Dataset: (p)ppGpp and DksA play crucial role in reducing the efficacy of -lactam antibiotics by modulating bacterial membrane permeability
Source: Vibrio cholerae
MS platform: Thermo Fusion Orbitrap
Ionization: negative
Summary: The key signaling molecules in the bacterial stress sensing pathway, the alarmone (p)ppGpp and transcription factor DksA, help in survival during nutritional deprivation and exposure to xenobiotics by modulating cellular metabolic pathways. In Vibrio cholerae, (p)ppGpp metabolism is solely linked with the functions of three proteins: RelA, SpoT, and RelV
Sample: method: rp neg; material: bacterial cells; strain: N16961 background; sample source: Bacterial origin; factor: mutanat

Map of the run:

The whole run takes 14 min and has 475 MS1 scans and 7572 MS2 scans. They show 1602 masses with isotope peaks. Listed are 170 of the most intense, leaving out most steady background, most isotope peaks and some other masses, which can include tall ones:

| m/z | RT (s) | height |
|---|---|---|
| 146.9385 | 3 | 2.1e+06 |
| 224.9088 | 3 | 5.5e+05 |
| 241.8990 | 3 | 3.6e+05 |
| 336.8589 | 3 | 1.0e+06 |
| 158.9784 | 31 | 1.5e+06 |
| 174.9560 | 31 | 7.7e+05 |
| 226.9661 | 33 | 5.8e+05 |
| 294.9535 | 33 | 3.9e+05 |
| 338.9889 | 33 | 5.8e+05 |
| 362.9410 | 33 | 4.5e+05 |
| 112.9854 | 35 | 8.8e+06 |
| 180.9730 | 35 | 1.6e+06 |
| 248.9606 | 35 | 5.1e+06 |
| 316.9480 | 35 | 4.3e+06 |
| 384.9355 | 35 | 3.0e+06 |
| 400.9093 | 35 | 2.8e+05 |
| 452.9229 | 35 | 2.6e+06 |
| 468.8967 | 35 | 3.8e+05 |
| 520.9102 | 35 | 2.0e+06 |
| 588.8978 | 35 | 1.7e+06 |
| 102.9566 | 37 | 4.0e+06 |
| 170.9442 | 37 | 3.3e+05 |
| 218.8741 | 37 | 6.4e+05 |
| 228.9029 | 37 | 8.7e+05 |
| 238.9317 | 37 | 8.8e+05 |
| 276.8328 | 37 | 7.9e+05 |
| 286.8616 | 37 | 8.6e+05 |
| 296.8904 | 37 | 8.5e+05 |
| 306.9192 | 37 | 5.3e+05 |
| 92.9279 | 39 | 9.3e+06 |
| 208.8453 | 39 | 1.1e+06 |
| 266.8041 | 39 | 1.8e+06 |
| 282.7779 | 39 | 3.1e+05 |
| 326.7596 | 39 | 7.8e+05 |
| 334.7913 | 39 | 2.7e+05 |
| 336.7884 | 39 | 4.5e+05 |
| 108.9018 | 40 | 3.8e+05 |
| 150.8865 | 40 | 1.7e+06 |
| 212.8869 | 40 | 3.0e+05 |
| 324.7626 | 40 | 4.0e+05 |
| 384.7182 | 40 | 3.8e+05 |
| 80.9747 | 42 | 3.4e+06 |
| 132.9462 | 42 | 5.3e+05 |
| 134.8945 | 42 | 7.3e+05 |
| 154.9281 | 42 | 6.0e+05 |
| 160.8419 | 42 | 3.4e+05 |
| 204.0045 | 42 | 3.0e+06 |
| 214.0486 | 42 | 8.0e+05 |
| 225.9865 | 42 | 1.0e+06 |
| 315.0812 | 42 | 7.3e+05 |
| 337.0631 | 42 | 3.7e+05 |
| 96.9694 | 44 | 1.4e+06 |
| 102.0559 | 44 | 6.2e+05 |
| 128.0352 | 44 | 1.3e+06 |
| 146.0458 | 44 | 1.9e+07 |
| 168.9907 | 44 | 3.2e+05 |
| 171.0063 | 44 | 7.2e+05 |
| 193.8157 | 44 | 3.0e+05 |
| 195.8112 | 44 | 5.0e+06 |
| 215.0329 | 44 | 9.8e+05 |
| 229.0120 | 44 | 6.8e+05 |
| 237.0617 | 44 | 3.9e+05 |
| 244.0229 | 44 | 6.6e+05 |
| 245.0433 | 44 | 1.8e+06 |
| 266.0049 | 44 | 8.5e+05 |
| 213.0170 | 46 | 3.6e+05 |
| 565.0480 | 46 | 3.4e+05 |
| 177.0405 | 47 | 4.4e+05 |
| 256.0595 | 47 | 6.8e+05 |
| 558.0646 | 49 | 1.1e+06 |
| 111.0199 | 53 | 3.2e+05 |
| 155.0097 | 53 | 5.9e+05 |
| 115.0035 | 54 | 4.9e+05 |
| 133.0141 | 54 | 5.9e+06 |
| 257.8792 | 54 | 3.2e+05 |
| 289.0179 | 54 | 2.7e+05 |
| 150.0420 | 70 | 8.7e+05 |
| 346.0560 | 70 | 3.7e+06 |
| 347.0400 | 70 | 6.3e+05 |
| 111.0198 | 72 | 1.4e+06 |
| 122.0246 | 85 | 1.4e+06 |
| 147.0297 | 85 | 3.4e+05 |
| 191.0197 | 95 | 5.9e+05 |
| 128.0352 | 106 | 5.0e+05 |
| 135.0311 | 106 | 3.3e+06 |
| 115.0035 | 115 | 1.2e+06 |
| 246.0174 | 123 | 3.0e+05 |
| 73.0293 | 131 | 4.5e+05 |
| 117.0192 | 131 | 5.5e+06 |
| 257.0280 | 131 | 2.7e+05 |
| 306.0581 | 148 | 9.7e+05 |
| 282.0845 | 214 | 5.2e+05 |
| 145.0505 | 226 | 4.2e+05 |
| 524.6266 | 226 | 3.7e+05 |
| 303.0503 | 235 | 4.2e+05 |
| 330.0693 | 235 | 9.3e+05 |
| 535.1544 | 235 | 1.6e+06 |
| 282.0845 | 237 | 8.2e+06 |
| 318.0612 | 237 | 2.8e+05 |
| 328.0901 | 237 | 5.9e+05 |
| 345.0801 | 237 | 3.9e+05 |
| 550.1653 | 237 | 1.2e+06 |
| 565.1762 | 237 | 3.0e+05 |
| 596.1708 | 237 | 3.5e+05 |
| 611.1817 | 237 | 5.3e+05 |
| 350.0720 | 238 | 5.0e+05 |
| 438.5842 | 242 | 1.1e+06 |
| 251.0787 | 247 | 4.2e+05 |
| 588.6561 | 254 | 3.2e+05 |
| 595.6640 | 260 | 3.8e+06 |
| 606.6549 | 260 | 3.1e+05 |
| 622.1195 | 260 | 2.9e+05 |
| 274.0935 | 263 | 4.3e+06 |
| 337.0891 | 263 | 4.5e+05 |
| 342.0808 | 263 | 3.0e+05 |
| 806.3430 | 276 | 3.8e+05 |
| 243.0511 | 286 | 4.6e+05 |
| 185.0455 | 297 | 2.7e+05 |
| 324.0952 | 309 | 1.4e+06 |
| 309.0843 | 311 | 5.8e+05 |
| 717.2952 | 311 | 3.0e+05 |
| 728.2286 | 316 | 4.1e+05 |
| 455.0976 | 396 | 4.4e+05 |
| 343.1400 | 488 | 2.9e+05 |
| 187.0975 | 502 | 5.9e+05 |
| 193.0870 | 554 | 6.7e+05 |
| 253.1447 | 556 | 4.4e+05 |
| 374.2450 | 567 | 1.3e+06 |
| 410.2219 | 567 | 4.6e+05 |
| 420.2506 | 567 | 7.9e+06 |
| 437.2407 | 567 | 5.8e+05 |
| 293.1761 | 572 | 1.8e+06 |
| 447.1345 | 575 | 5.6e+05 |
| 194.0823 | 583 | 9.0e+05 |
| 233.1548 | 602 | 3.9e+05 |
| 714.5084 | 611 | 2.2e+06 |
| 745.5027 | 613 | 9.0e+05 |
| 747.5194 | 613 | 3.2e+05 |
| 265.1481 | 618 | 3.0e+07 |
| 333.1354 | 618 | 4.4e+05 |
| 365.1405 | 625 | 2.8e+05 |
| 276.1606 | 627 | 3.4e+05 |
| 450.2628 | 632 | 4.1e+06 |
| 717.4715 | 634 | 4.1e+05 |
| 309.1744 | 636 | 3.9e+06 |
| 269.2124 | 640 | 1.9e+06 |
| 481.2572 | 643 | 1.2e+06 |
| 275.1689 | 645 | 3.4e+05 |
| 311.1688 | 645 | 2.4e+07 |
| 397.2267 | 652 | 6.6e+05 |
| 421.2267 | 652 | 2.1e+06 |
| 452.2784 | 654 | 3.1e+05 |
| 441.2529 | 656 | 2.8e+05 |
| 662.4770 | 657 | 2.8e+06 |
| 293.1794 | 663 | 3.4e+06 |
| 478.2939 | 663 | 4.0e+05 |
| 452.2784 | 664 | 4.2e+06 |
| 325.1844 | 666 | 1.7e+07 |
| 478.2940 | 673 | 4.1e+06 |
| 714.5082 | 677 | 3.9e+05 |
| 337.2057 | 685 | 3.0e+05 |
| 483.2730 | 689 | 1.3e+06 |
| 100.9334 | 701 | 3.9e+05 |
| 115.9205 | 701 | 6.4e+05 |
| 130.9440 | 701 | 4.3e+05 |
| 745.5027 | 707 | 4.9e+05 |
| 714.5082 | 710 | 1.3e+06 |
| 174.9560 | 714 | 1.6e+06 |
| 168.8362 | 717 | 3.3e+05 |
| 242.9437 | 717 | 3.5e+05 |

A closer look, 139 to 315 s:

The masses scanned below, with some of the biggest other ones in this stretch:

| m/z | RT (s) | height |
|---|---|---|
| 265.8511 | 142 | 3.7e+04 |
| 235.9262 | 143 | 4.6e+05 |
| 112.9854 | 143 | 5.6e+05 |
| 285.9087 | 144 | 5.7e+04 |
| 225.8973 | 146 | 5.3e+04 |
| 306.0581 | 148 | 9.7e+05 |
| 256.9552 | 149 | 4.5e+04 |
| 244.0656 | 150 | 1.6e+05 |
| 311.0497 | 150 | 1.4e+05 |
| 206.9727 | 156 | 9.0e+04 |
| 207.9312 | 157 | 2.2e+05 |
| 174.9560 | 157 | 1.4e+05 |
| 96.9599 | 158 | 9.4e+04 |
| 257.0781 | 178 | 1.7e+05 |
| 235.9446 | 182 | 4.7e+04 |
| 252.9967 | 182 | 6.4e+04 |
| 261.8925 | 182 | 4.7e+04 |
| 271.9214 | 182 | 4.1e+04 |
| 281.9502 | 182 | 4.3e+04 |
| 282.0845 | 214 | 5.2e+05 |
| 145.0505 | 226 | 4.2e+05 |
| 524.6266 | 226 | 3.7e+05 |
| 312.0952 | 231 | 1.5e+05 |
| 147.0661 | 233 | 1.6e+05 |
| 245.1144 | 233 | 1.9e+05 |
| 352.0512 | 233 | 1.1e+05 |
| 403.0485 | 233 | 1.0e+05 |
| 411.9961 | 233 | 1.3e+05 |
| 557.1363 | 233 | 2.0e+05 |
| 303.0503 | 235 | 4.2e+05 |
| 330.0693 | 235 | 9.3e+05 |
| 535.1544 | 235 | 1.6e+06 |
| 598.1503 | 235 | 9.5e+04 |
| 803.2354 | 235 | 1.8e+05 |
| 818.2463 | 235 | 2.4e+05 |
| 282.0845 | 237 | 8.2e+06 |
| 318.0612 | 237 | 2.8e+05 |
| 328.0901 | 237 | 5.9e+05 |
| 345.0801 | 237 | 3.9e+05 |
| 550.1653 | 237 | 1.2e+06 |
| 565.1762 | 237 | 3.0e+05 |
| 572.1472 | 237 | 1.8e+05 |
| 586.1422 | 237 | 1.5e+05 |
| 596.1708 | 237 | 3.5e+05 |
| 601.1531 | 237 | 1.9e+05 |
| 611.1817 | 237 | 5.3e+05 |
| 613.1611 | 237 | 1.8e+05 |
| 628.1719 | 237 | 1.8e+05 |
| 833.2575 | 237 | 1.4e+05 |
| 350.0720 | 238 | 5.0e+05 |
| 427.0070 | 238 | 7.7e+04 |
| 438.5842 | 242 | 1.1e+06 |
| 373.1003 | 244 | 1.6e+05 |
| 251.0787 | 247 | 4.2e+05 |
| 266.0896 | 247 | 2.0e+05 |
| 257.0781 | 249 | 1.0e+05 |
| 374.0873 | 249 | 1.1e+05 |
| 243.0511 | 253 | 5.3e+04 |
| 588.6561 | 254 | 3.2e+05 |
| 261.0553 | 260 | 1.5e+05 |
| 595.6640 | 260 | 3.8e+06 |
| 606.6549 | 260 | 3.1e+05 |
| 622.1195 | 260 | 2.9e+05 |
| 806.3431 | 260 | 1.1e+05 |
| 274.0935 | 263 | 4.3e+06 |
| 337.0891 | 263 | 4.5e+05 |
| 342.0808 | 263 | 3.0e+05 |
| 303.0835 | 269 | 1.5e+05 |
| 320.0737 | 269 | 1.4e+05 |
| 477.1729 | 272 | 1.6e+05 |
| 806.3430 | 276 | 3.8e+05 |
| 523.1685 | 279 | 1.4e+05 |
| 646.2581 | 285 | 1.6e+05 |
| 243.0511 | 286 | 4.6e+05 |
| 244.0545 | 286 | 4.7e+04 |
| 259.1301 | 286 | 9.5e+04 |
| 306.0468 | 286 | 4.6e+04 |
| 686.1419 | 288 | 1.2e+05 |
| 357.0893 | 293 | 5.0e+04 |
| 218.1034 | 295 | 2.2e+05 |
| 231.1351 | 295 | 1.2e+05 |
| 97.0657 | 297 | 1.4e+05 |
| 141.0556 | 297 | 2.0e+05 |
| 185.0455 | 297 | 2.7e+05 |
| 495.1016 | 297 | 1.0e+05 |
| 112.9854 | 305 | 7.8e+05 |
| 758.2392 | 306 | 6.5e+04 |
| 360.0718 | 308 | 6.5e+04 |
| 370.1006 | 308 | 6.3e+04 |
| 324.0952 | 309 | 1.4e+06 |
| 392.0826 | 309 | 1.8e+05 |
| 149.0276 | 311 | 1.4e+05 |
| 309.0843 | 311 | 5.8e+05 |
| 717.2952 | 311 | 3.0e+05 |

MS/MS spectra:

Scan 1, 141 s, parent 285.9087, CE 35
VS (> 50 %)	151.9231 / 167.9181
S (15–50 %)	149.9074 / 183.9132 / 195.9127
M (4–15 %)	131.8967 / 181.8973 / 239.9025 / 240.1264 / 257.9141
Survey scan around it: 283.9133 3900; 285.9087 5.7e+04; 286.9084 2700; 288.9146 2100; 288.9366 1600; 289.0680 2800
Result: Likely inorganic or metal-containing ion. Estimated probability 0.80.

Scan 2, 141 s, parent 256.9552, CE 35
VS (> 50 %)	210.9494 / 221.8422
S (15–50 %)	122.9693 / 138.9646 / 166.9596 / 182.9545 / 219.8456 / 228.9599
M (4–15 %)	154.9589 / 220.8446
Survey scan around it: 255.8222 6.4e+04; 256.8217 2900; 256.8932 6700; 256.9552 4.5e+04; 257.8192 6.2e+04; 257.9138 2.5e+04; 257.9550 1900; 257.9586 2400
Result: Likely inorganic or metal-containing ion. Estimated probability 0.80.

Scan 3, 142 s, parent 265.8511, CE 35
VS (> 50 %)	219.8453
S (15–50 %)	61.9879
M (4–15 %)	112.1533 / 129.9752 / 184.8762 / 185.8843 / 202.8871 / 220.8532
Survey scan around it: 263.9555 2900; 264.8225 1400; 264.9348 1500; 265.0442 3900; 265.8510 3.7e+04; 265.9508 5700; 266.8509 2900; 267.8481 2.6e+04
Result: Likely inorganic or metal-containing ion. Estimated probability 0.80.

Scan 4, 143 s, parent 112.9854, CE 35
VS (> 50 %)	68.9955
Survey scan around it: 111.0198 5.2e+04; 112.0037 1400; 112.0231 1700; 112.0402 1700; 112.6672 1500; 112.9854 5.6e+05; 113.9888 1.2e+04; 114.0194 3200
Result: [M-H]- of C2HF3O2; best candidate, uncertain: Trifluoroacetic acid, O=C(O)C(F)(F)F. Estimated probability 0.51. Class: Carboxylic acids and derivatives.
Ranked candidates for C2HF3O2 [M-H]-:
  51% Trifluoroacetic acid, O=C(O)C(F)(F)F
  49% something else
Fragment ions:
  68.9955 CF3-

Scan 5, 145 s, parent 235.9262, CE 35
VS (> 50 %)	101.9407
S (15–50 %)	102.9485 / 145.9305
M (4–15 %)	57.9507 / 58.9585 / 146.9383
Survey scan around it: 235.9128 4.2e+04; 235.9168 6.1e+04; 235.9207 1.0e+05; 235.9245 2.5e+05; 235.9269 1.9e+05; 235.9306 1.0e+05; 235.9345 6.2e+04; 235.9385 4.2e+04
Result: Likely inorganic or metal-containing ion. Estimated probability 0.80. The spectrum may be mixed.

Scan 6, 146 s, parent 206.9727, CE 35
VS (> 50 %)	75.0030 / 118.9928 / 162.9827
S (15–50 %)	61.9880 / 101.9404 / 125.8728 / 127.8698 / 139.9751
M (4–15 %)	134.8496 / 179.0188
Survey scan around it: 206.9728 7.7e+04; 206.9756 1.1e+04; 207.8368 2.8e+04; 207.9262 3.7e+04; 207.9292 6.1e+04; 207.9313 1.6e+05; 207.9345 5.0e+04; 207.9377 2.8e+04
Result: Likely inorganic or metal-containing ion. Estimated probability 0.80.

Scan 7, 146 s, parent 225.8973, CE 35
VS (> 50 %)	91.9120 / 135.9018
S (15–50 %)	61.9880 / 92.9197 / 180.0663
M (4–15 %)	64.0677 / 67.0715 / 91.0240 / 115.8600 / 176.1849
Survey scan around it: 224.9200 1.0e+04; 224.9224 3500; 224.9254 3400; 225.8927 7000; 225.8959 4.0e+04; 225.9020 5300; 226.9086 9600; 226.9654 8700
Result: Likely inorganic or metal-containing ion. Estimated probability 0.80.

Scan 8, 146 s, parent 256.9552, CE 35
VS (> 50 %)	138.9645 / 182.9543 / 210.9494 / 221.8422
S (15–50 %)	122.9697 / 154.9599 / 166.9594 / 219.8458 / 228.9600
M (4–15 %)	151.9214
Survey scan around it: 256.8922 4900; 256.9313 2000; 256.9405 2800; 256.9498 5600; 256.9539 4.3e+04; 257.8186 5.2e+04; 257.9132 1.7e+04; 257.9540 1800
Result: Likely inorganic or metal-containing ion. Estimated probability 0.80.

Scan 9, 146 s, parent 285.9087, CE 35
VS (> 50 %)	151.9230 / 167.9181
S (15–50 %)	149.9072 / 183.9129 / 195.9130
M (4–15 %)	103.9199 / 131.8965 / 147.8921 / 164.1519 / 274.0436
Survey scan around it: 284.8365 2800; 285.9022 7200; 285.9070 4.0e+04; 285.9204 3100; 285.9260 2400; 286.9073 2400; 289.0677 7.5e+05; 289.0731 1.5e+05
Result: Likely inorganic or metal-containing ion. Estimated probability 0.80.

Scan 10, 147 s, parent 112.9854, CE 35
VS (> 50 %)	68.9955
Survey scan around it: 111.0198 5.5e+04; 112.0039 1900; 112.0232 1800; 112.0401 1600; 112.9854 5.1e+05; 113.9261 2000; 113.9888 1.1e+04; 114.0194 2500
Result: [M-H]- of C2HF3O2; best candidate, uncertain: Trifluoroacetic acid, O=C(O)C(F)(F)F. Estimated probability 0.51.
Ranked candidates for C2HF3O2 [M-H]-:
  51% Trifluoroacetic acid, O=C(O)C(F)(F)F
  49% something else
Fragment ions:
  68.9955 CF3-

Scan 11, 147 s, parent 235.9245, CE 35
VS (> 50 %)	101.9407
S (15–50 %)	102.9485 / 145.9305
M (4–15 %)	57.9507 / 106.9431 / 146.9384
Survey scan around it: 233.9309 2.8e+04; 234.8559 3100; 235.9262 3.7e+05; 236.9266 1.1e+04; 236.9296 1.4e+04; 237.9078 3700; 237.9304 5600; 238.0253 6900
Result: Likely inorganic or metal-containing ion. Estimated probability 0.80.

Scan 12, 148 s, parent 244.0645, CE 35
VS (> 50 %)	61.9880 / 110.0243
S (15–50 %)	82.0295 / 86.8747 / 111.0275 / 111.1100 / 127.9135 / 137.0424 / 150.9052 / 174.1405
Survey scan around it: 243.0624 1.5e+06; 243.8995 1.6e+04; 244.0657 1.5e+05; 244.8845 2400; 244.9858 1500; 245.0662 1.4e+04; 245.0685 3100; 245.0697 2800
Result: Candidate ion formulas, none certain: C10H14NO4S-, score 0.38. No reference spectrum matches.

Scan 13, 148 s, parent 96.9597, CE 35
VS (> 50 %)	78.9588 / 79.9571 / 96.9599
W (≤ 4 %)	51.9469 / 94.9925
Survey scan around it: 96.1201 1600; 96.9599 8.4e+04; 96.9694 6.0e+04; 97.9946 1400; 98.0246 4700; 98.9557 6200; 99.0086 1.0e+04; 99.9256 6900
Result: Likely inorganic or metal-containing ion. Estimated probability 0.65.

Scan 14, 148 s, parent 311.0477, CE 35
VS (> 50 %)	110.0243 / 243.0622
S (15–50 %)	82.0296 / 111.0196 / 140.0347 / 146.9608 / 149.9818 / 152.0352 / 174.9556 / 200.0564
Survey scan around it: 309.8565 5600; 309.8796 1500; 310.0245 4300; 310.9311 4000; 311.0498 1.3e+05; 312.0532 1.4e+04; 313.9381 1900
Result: No confident formula. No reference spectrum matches.

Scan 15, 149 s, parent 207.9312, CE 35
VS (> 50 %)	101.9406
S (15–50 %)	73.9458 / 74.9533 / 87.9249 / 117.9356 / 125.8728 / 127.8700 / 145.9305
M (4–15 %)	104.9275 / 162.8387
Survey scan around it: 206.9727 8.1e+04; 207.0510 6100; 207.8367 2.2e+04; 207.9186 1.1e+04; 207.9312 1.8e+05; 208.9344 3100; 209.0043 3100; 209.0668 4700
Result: Likely inorganic or metal-containing ion. Estimated probability 0.80.

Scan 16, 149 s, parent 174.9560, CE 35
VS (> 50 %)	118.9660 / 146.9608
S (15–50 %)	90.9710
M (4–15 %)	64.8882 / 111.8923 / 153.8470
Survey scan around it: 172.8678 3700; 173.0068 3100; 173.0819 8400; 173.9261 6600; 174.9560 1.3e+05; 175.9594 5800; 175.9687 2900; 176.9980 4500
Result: Probably not a sample metabolite as such: calcium adduct ion, CaC3H3O6-. Estimated probability 0.89.

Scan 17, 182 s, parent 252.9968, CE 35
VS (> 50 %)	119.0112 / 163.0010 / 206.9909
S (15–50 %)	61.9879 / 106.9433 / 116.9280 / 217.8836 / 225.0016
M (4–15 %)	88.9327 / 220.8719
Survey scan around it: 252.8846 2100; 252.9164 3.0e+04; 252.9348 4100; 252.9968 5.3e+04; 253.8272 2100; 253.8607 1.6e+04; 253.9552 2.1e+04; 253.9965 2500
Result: Losses from the precursor: CO to 225.0016, CH2O2 to 206.9909. No confident formula. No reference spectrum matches.

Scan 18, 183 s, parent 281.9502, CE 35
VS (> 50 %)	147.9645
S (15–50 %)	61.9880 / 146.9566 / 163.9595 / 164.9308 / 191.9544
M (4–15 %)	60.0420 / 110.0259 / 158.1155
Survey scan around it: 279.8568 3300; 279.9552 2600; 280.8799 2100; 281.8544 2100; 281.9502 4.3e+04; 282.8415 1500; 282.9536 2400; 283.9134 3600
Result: Likely inorganic or metal-containing ion. Estimated probability 0.65.

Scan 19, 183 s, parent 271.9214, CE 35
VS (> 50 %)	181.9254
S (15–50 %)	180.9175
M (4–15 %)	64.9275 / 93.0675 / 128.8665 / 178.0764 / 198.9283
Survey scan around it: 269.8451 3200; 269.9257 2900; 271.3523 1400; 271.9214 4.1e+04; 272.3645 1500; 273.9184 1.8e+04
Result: Likely inorganic or metal-containing ion. Estimated probability 0.65.

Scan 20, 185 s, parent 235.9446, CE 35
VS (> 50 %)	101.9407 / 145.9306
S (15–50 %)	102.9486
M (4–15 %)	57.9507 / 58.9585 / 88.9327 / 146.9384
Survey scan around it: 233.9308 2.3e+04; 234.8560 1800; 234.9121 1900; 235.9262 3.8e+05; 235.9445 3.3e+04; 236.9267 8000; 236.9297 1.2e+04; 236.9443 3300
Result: Likely inorganic or metal-containing ion. Estimated probability 0.65. The spectrum may be mixed.

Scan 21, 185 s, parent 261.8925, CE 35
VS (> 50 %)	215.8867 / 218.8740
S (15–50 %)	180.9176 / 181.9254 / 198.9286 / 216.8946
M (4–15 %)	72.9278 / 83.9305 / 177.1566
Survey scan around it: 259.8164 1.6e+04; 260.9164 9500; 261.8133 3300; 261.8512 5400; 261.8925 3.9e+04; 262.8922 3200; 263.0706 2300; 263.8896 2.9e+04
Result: Likely inorganic or metal-containing ion. Estimated probability 0.65.

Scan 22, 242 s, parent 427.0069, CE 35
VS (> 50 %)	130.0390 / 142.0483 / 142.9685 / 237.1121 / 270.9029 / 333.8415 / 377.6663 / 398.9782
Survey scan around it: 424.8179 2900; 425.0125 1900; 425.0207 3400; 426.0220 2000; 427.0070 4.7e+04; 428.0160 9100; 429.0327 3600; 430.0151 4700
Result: Likely inorganic or metal-containing ion. Estimated probability 0.65.

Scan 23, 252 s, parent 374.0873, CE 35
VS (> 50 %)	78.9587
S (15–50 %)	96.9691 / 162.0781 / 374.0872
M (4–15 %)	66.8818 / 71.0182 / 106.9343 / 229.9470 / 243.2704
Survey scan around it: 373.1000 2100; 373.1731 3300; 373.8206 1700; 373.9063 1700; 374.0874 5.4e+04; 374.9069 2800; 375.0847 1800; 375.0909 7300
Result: C12H17N5O7P-; most likely C12H18N5O7P as [M-H]-. No structure assigned. Estimated probability 0.98. Class: Purine nucleotides.
Ranked candidates for C12H18N5O7P [M-H]-:
  14% CCNc1ncnc2c1ncn2C1OC(COP(=O)(O)O)C(O)C1O (in silico)
  8% CN(C)c1ncnc2c1ncn2C1OC(CO)C(OP(=O)(O)O)C1O
  7% N(6),N(6)-dimethyl-AMP, CN(C)c1ncnc2c1ncn2C1OC(COP(=O)(O)O)C(O)C1O
  71% something else
Fragment ions:
  78.9587 O3P-
  96.9691 H2O4P-
  162.0781 C7H8N5-
  374.0872 C12H17N5O7P- (precursor)

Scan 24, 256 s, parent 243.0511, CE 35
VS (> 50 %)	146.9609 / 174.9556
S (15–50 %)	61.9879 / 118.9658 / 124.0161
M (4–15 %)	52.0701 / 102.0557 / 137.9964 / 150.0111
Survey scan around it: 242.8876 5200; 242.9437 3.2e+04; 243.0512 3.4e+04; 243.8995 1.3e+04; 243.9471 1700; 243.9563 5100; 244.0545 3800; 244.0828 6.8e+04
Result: Likely inorganic or metal-containing ion. Estimated probability 0.80. The spectrum may be mixed.

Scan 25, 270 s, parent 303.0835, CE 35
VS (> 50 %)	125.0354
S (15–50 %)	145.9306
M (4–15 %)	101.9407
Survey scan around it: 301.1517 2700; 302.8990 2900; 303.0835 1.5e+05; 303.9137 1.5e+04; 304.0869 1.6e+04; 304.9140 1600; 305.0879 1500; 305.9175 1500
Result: Composition C11H15N2O8-; not identified further. Estimated probability 1.00.
Fragment ions:
  125.0354 C5H5N2O2-

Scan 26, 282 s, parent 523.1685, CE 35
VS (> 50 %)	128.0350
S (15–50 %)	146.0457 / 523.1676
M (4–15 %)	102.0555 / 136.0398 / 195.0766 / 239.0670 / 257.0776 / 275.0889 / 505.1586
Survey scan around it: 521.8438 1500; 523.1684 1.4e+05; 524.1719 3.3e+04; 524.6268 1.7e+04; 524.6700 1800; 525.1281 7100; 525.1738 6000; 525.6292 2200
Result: C22H27N4O11-; most likely C22H28N4O11 as [M-H]-. No structure assigned. Estimated probability 0.92.
Ranked candidates for C22H28N4O11 [M-H]-:
  49% Nc1ccc(C(=O)NC(CCC(=O)NC(CCC(=O)NC(CCC(=O)O)C(=O)O)C(=O)O)C(=O)O)cc1
  3% Nc1ccc(C(=O)NC(CCC(=O)O)C(=O)NC(CCC(=O)O)C(=O)NC(CCC(=O)O)C(=O)O)cc1
  48% something else
Fragment ions:
  102.0555 C4H8NO2-
  128.0350 C5H6NO3-
  136.0398 C7H6NO2-
  146.0457 C5H8NO4-
  195.0766 C9H11N2O3-
  239.0670 C10H11N2O5-
  257.0776 C10H13N2O6-
  275.0889 C10H15N2O7-
  523.1676 C22H27N4O11- (precursor)

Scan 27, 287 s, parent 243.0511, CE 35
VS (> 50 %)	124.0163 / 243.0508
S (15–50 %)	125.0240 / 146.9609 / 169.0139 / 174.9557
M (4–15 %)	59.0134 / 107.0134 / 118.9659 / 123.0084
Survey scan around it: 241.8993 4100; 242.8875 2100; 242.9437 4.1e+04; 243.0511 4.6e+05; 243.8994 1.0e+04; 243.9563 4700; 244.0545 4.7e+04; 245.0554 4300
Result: Composition C10H11O7-; not identified further. Estimated probability 0.97.
Fragment ions:
  59.0134 C2H3O2-
  124.0163 C6H4O3-•
  125.0240 C6H5O3-
  169.0139 C7H5O5-
  243.0508 C10H11O7- (precursor)

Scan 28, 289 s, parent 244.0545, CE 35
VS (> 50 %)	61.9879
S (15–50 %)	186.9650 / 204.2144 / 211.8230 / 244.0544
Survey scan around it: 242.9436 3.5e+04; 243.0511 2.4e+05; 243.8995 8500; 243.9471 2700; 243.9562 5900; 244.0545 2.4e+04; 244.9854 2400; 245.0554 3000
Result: Composition C10H11O7-; not identified further. The selected precursor is its M+1 isotope peak.

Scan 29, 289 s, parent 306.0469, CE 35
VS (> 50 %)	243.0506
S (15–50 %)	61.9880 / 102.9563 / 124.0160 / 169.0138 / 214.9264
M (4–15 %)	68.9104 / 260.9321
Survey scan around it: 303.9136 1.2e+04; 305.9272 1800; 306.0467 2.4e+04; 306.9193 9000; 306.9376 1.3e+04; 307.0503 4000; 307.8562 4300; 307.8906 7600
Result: Candidate ion formulas, none certain: C10H12NO10-, score 0.95. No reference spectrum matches.

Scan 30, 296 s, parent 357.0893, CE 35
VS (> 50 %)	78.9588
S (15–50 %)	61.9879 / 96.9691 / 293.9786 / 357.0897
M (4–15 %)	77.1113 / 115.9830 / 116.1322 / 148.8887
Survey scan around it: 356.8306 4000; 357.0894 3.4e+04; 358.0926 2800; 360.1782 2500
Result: Composition C11H22N2O7PS-; not identified further. Estimated probability 0.94.
Fragment ions:
  78.9588 O3P-
  96.9691 H2O4P-
  357.0897 C11H22N2O7PS- (precursor)

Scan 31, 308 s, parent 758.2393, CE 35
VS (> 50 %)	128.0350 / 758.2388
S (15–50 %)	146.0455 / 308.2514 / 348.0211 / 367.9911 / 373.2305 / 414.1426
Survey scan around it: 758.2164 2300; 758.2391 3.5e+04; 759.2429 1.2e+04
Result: No confident formula. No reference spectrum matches.

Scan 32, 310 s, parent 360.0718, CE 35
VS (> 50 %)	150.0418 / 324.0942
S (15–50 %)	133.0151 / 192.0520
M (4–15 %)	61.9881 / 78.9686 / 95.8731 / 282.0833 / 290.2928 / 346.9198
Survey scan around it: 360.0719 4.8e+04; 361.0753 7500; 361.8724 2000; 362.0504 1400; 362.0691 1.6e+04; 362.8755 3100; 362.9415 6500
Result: Composition C12H15ClN5O6-; not identified further. Estimated probability 0.99. Class: Purine nucleosides.
Fragment ions:
  150.0418 C5H4N5O-
  192.0520 C7H6N5O2-
  282.0833 C10H12N5O5-
  324.0942 C12H14N5O6-

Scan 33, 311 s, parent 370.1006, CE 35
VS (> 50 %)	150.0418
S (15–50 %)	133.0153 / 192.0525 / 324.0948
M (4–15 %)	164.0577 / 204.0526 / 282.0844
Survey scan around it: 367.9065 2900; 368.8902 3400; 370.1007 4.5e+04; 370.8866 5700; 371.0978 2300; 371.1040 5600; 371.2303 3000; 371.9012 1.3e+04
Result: Elutes with scan 32, and the two masses fit one molecule, C12H15N5O6, as [M+Cl]- there and [M+HCOO]- here. The ion is then C13H16N5O8-.
Fragment ions:
  150.0418 C5H4N5O-
  164.0577 C6H6N5O-
  192.0525 C7H6N5O2-
  204.0526 C8H6N5O2-
  282.0844 C10H12N5O5-
  324.0948 C12H14N5O6-

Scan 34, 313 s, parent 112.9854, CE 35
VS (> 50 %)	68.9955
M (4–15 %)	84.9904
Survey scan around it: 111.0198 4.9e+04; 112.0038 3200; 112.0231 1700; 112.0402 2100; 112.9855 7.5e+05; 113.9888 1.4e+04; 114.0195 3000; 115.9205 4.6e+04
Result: [M-H]- of C2HF3O2, probably Trifluoroacetic acid, O=C(O)C(F)(F)F. Estimated probability 0.81. Class: Carboxylic acids and derivatives.
Ranked candidates for C2HF3O2 [M-H]-:
  81% Trifluoroacetic acid, O=C(O)C(F)(F)F
  19% something else
Fragment ions:
  68.9955 CF3-
  84.9904 CF3O-

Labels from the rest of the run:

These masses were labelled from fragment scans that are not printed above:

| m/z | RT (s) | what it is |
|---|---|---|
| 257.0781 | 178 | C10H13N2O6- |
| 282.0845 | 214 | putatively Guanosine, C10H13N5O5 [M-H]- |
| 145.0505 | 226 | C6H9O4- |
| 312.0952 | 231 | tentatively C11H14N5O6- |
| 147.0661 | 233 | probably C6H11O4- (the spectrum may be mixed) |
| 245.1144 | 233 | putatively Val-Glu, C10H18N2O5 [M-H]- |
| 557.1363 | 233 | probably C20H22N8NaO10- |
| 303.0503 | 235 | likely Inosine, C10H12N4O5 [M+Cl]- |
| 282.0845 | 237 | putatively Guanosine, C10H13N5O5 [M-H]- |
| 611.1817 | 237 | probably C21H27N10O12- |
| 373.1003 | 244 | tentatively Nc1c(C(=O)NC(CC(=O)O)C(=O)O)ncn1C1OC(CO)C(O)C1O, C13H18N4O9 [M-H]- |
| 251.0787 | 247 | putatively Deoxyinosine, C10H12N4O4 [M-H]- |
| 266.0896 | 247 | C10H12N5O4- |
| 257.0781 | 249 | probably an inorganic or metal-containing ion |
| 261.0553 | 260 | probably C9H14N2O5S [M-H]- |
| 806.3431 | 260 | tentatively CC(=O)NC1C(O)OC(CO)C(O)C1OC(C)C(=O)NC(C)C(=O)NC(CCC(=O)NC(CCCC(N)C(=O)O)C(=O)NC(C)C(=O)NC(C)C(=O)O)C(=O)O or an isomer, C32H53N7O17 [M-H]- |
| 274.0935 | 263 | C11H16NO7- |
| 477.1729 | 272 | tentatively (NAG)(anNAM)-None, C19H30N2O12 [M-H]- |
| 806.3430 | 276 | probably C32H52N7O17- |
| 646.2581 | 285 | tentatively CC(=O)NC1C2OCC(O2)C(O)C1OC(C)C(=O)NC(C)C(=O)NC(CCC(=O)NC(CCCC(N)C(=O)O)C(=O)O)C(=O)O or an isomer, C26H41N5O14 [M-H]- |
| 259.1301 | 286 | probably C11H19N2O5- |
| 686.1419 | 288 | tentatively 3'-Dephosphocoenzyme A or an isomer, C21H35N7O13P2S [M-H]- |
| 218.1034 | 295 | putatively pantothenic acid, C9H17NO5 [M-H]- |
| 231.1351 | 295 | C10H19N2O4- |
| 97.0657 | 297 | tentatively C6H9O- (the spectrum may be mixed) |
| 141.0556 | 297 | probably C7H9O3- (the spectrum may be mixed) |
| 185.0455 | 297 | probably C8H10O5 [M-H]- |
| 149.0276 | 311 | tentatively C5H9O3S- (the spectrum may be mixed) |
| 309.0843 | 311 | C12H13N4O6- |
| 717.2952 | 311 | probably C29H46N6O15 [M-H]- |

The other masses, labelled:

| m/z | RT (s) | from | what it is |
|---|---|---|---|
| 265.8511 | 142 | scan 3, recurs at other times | probably an inorganic or metal-containing ion (perhaps background, or a peak's tail) |
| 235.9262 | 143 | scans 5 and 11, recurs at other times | probably an inorganic or metal-containing ion (perhaps background, or a peak's tail) |
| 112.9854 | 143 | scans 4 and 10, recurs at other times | tentatively Trifluoroacetic acid, C2HF3O2 [M-H]-, usually a lab contaminant (perhaps background, or a peak's tail) |
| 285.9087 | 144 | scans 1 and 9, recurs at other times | probably an inorganic or metal-containing ion (perhaps background, or a peak's tail) |
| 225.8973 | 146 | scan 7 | probably an inorganic or metal-containing ion |
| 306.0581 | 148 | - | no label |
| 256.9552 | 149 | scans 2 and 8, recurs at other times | probably an inorganic or metal-containing ion (perhaps background, or a peak's tail) |
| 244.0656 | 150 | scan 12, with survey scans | probably an isotope peak of 243.0623 |
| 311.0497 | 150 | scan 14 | no label |
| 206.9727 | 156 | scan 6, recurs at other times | probably an inorganic or metal-containing ion (perhaps background, or a peak's tail) |
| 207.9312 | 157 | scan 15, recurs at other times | probably an inorganic or metal-containing ion (perhaps background, or a peak's tail) |
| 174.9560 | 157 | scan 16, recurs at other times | probably a calcium adduct ion (perhaps background, or a peak's tail) |
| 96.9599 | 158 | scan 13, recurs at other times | probably an inorganic or metal-containing ion (perhaps background, or a peak's tail) |
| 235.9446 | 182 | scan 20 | probably an inorganic or metal-containing ion |
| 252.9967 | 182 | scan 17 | no label |
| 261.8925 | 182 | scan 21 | probably an inorganic or metal-containing ion |
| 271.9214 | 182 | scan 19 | probably an inorganic or metal-containing ion |
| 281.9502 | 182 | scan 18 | probably an inorganic or metal-containing ion |
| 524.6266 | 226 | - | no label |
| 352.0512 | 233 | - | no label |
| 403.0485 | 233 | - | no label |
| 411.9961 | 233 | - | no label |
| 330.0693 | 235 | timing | probably [M+NO3]- of the molecule that gives 303.0503 (likely Inosine) |
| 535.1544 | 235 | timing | probably [2M-H]- of the molecule that gives 303.0503 (likely Inosine) |
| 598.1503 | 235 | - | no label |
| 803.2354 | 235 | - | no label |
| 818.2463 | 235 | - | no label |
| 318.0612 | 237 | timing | probably [M+Cl]- of the molecule that gives 282.0845 (putatively Guanosine) |
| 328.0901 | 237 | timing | probably [M+HCOO]- of the molecule that gives 282.0845 (putatively Guanosine) |
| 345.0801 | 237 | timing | probably [M+NO3]- of the molecule that gives 282.0845 (putatively Guanosine) |
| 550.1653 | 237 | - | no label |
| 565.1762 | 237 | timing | probably [2M-H]- of the molecule that gives 282.0845 (putatively Guanosine) |
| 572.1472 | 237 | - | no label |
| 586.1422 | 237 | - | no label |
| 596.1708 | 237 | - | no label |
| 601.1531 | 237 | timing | probably [M+Cl]- of the molecule that gives 611.1817 (C20H26N10O10) |
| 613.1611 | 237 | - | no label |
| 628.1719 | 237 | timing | probably [M+NO3]- of the molecule that gives 611.1817 (C20H26N10O10) |
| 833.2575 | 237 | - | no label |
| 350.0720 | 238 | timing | probably [M-H+HCOONa]- of the molecule that gives 282.0845 (putatively Guanosine) |
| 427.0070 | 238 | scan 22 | probably an inorganic or metal-containing ion |
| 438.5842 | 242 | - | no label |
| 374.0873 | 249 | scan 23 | probably C12H18N5O7P [M-H]- |
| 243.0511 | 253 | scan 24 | probably an inorganic or metal-containing ion |
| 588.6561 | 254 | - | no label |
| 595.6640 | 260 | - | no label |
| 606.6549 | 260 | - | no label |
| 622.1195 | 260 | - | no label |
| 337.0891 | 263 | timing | probably [M+NO3]- of the molecule that gives 274.0935 (C11H17NO7) |
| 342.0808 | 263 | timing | probably [M-H+HCOONa]- of the molecule that gives 274.0935 (C11H17NO7) |
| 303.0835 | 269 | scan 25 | C11H15N2O8- |
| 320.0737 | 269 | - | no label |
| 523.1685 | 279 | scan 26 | probably C22H28N4O11 [M-H]- |
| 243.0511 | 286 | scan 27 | C10H11O7- |
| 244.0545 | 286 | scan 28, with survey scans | probably an isotope peak of 243.0511 |
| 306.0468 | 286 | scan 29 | no label |
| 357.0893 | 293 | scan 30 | C11H22N2O7PS- |
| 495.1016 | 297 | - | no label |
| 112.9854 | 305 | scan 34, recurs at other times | likely Trifluoroacetic acid, C2HF3O2 [M-H]-, usually a lab contaminant (perhaps background, or a peak's tail) |
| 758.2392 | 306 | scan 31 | no label |
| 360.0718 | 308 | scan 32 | C12H15ClN5O6-, which with 324.0952, 370.1006 and 392.0826 fits [M+Cl]- of C12H15N5O6 |
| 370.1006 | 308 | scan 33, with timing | probably [M+HCOO]- of the molecule that gives 360.0718 (C12H15N5O6) |
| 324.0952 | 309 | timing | probably [M-H]- of the molecule that gives 360.0718 (C12H15N5O6) |
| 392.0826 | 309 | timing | probably [M-H+HCOONa]- of the molecule that gives 360.0718 (C12H15N5O6) |

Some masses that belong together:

- At 235 s, 3 masses probably come from one molecule, likely Inosine (C10H12N4O5): 303.0503 [M+Cl]-, 330.0693 [M+NO3]- and 535.1544 [2M-H]-.
- At 237 s, 6 masses probably come from one molecule, putatively Guanosine (C10H13N5O5): 282.0845 [M-H]-, 328.0901 [M+HCOO]-, 318.0612 [M+Cl]-, 345.0801 [M+NO3]-, 350.0720 [M-H+HCOONa]- and 565.1762 [2M-H]-.
- At 237 s, 3 masses probably come from one molecule, C20H26N10O10: 611.1817 [M+HCOO]-, 601.1531 [M+Cl]- and 628.1719 [M+NO3]-.
- At 263 s, 3 masses probably come from one molecule, C11H17NO7: 274.0935 [M-H]-, 337.0891 [M+NO3]- and 342.0808 [M-H+HCOONa]-.
- At 308 s, 4 masses probably come from one molecule, C12H15N5O6: 360.0718 [M+Cl]-, 324.0952 [M-H]-, 370.1006 [M+HCOO]- and 392.0826 [M-H+HCOONa]-.